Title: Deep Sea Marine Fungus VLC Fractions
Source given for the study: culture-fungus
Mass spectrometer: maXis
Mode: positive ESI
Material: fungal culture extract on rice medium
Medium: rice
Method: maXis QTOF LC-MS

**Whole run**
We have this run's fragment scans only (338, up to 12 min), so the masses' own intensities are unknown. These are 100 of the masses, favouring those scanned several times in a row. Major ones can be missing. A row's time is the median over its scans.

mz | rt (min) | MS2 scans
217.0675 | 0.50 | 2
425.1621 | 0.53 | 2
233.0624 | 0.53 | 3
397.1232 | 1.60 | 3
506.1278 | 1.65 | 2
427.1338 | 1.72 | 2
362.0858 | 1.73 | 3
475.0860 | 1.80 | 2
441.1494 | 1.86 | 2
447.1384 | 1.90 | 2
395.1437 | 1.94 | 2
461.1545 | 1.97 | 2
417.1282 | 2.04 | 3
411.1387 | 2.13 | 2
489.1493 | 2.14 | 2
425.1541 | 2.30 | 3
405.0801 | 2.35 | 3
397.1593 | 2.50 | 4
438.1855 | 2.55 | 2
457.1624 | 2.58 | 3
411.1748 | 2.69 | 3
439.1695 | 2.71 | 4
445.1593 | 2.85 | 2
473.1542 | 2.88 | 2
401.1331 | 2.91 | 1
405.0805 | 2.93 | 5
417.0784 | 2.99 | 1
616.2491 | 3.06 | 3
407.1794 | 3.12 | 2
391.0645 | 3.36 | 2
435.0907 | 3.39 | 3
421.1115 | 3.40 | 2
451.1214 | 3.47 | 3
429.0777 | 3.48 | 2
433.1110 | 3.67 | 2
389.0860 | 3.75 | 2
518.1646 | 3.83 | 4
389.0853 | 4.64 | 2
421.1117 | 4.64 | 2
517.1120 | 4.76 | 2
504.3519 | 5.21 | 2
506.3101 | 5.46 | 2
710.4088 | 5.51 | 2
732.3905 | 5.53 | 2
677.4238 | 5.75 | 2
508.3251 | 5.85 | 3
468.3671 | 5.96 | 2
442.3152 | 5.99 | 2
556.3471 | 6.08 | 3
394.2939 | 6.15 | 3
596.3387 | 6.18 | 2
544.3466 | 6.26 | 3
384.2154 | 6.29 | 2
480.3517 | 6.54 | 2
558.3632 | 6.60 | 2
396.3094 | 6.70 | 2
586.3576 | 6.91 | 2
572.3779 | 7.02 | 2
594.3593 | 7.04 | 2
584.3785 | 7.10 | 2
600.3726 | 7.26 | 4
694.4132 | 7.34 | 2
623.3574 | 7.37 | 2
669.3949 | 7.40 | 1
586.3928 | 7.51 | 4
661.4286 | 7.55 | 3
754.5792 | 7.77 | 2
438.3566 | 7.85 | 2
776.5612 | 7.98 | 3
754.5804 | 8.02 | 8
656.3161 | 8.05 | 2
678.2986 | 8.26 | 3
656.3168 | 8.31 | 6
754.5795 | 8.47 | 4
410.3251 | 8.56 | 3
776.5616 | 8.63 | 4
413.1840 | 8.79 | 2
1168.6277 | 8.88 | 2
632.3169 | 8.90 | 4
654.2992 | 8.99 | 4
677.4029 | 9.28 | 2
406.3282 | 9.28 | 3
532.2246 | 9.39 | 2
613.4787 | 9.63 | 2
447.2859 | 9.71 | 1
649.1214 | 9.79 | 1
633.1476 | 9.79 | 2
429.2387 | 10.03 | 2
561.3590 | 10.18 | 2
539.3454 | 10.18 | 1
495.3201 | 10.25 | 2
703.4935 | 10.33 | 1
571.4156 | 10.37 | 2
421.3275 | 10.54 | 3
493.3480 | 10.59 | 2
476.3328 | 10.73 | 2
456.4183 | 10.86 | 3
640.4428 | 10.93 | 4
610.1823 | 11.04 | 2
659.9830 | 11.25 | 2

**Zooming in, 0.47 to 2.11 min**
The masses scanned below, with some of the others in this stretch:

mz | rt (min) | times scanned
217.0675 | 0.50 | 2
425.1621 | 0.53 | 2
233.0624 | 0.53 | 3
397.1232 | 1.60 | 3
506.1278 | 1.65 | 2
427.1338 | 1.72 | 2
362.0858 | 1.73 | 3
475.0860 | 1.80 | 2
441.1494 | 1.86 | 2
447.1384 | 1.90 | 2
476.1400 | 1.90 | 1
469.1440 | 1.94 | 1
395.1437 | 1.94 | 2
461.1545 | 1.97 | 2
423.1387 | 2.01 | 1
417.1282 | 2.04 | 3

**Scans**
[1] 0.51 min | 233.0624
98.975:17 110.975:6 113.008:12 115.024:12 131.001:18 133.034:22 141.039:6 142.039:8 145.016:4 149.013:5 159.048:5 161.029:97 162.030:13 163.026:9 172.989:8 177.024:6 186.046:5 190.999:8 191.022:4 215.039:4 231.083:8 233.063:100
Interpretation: Best ion formula, uncertain: C7H14NaO7+. The call may need more than this one scan.

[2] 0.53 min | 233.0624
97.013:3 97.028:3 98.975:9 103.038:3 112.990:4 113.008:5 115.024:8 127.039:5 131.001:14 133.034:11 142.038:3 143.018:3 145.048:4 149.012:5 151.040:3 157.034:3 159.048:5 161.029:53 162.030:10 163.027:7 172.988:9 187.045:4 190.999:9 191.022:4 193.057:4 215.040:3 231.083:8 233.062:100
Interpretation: Best ion formula, uncertain: C7H14NaO7+. The call may need more than this one scan.

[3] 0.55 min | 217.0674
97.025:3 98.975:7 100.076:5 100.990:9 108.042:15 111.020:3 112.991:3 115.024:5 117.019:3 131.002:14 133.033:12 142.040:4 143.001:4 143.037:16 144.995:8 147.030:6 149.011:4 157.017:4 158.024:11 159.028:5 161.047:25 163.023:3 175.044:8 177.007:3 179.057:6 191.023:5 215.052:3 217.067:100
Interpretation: No annotation.

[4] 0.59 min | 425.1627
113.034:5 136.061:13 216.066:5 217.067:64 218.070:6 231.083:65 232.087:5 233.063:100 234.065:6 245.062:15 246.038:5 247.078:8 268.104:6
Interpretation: Small ions: 136.061 C5H6N5+, 113.034 C4H5N2O2+.

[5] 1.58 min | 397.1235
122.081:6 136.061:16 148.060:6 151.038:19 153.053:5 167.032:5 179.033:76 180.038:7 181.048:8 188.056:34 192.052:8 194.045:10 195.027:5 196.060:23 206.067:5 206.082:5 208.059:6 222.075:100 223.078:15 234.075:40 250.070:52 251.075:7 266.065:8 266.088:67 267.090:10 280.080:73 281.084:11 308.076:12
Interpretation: Losses from the precursor: C8H13NO5 to 194.045. Small ions: 136.061 C5H6N5+, 122.081 C4H12NO3+.

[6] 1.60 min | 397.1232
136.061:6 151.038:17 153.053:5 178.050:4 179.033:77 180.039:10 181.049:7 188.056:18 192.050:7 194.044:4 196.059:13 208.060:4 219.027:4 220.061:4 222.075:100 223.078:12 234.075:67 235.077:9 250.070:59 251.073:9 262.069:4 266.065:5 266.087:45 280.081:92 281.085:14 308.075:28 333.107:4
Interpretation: Small ions: 151.038 C8H7O3+, 136.061 C5H6N5+.

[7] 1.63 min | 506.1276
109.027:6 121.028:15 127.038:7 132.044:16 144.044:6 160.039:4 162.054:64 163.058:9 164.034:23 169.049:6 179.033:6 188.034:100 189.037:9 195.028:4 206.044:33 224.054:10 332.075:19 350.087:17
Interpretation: Assigned ions: 188.034 C10H6NO3+, 162.054 C9H8NO2+. C23H24NO12+; most likely C23H23NO12 as [M+H]+. No structure assigned. Confidence 0.95. Class: Organooxygen compounds.

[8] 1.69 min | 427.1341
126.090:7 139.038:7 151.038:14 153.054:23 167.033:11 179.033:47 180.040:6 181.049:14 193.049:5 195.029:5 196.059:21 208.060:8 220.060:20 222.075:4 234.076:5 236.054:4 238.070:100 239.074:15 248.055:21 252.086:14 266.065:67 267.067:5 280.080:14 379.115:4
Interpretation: Small ions: 153.054 C8H9O3+, 126.090 C7H12NO+.

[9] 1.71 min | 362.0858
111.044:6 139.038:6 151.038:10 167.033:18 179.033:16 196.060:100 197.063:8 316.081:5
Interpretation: Assigned ions: 196.060 C9H10NO4+, 167.033 C8H7O4+. The ion is C17H16NO8+. Confidence 0.99.

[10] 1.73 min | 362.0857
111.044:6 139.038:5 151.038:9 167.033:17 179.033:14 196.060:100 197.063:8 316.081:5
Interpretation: Assigned product ions: 196.060 C9H10NO4+, 179.033 C9H7O4+, 167.033 C8H7O4+, 151.038 C8H7O3+. The ion is C17H16NO8+. Confidence 0.99.

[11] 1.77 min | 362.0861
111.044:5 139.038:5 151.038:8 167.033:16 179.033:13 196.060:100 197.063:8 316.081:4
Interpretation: The ion is C17H16NO8+. Confidence 0.99.

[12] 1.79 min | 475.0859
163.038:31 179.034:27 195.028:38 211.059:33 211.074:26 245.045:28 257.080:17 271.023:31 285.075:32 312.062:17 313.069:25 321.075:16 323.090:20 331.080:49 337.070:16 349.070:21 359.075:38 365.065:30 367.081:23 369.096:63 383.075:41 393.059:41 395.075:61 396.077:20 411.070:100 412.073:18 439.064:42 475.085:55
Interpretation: Assigned product ions: 439.064 C22H15O10+, 411.070 C21H15O9+, 395.075 C21H15O8+, 393.059 C21H13O8+, 369.096 C20H17O7+, 331.080 C17H15O7+. The ion is C22H19O12+. Confidence 0.99.

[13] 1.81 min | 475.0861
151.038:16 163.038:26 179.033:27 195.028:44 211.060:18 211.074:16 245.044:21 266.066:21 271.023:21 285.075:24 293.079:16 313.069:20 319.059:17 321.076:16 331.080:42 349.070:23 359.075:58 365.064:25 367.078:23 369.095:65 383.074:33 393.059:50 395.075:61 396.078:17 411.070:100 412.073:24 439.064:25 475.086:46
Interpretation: Fragment formulas: 411.070 C21H15O9+, 395.075 C21H15O8+, 393.059 C21H13O8+, 369.095 C20H17O7+, 359.075 C18H15O8+, 195.028 C9H7O5+. C22H19O12+; most likely C22H18O12 as [M+H]+. No structure assigned. Confidence 0.84.

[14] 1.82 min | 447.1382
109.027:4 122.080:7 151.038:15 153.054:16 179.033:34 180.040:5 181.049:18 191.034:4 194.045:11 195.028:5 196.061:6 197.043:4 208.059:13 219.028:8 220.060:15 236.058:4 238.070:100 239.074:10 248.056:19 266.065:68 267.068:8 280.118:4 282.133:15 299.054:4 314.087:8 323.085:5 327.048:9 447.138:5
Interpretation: Small ions: 153.054 C8H9O3+, 151.038 C8H7O3+, 122.080 C4H12NO3+.

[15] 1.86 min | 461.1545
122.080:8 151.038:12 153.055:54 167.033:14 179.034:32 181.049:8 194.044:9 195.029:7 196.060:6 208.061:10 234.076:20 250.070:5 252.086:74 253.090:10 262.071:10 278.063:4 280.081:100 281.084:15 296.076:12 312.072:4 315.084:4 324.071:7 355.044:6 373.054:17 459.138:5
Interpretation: Small ions: 153.055 C8H9O3+, 122.080 C4H12NO3+.

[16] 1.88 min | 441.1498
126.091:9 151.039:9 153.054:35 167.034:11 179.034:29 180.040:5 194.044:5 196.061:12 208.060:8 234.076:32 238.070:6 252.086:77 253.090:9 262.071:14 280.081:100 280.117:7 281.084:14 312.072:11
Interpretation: Small ions: 153.054 C8H9O3+, 126.091 C7H12NO+.

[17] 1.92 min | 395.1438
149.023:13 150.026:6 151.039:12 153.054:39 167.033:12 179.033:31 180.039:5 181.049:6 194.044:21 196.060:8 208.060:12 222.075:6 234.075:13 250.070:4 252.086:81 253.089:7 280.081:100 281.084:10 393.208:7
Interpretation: Assigned product ions: 280.081 C13H14NO6+, 252.086 C12H14NO5+, 179.033 C9H7O4+, 153.054 C8H9O3+. C18H23N2O8+; most likely C18H22N2O8 as [M+H]+. No structure assigned. Confidence 0.82.

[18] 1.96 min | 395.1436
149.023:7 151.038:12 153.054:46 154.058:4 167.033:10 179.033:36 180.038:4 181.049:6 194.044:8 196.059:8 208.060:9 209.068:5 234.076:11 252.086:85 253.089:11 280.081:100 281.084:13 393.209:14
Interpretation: Assigned ions: 280.081 C13H14NO6+, 252.086 C12H14NO5+. C18H23N2O8+; most likely C18H22N2O8 as [M+H]+. No structure assigned. Confidence 0.82.

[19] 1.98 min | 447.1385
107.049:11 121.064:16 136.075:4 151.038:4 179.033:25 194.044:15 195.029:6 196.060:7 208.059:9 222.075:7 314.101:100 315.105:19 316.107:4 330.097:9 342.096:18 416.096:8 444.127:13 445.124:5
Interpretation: Small ions: 121.064 C8H9O+, 107.049 C7H7O+.

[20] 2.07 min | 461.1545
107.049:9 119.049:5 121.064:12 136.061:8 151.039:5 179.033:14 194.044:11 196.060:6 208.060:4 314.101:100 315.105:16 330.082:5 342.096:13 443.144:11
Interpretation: Best ion formula, uncertain: C22H25N2O9+. Confidence 0.81.

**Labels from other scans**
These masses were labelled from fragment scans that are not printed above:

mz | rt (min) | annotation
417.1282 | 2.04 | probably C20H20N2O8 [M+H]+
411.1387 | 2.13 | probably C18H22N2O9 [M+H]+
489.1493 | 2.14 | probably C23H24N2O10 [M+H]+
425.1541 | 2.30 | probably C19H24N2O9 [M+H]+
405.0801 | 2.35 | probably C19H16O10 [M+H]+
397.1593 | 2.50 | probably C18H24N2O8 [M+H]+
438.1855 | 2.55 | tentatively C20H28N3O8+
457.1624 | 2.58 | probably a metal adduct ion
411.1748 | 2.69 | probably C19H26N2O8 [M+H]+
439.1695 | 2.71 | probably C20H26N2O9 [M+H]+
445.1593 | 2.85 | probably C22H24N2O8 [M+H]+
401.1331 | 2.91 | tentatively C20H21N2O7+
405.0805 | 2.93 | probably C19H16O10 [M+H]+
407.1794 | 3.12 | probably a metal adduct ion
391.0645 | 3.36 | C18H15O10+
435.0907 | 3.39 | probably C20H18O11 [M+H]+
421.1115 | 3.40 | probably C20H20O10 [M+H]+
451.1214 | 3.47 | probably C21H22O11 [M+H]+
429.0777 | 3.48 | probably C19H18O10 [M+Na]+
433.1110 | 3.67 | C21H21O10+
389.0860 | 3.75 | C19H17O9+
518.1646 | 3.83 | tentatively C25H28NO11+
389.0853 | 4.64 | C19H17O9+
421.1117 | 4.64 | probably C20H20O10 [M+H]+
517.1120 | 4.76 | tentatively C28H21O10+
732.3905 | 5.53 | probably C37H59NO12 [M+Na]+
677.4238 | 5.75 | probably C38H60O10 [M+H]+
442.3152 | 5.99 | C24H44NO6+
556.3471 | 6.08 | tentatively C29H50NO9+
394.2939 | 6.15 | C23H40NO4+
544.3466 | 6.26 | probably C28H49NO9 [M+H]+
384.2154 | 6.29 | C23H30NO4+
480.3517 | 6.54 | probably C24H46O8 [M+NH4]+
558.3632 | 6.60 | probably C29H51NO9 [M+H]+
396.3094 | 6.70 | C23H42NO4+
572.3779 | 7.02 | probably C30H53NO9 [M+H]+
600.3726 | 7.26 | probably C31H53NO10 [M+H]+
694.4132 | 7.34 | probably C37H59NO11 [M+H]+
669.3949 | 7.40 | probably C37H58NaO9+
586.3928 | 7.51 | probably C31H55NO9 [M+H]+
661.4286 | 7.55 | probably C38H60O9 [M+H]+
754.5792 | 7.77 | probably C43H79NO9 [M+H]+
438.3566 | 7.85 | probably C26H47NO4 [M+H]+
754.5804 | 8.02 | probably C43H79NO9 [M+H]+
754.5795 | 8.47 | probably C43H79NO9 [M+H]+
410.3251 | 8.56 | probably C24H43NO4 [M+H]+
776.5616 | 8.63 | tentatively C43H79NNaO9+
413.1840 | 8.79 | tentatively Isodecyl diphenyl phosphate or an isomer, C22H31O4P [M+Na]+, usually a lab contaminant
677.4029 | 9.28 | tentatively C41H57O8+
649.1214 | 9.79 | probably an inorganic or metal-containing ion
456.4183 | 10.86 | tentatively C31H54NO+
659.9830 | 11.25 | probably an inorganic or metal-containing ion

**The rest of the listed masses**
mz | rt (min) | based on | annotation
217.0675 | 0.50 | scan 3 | unknown
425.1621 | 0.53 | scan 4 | unknown
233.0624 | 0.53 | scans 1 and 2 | tentatively C7H14NaO7+
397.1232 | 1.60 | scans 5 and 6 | unknown
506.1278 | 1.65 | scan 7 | probably C23H23NO12 [M+H]+
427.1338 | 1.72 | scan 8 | unknown
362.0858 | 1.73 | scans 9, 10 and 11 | C17H16NO8+
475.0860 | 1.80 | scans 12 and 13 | probably C22H18O12 [M+H]+
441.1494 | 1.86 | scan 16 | unknown
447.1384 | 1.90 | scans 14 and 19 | unknown
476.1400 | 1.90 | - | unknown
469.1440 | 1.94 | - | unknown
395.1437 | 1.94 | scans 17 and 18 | probably C18H22N2O8 [M+H]+
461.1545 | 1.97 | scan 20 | tentatively C22H25N2O9+
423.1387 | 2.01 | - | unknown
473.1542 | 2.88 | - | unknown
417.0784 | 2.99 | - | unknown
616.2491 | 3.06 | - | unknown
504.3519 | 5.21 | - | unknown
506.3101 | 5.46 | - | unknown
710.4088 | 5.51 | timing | probably [M+H]+ of the molecule that gives 732.3905 (C37H59NO12)
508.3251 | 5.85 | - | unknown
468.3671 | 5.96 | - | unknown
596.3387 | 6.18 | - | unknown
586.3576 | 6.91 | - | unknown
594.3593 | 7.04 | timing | probably [M+Na]+ of the molecule that gives 572.3779 (C30H53NO9)
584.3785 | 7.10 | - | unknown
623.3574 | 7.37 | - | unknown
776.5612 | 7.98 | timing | probably [M+Na]+ of the molecule that gives 754.5804 (C43H79NO9)
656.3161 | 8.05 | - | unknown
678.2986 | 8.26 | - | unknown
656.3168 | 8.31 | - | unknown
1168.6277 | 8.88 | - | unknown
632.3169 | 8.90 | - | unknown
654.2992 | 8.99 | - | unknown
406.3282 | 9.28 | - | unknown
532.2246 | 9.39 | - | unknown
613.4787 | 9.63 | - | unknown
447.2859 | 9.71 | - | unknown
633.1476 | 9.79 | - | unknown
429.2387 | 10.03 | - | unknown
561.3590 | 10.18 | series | probably a PEG-type polymer or detergent, in a series 44.026 Da apart in neutral mass
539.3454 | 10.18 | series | probably a PEG-type polymer or detergent, in a series 44.026 Da apart in neutral mass
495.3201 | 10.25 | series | probably a PEG-type polymer or detergent, in a series 44.026 Da apart in neutral mass
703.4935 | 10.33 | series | probably a PEG-type polymer or detergent, in a series 44.026 Da apart in neutral mass
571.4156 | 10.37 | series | probably a PEG-type polymer or detergent, in a series 44.026 Da apart in neutral mass
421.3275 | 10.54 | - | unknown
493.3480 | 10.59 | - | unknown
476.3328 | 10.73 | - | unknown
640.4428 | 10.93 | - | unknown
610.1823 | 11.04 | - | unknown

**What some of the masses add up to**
- At 5.53 min, 2 masses probably come from one molecule, C37H59NO12: 732.3905 [M+Na]+ and 710.4088 [M+H]+.
- At 7.02 min, 2 masses probably come from one molecule, C30H53NO9: 572.3779 [M+H]+ and 594.3593 [M+Na]+.
- At 8.02 min, 2 masses probably come from one molecule, C43H79NO9: 754.5804 [M+H]+ and 776.5612 [M+Na]+.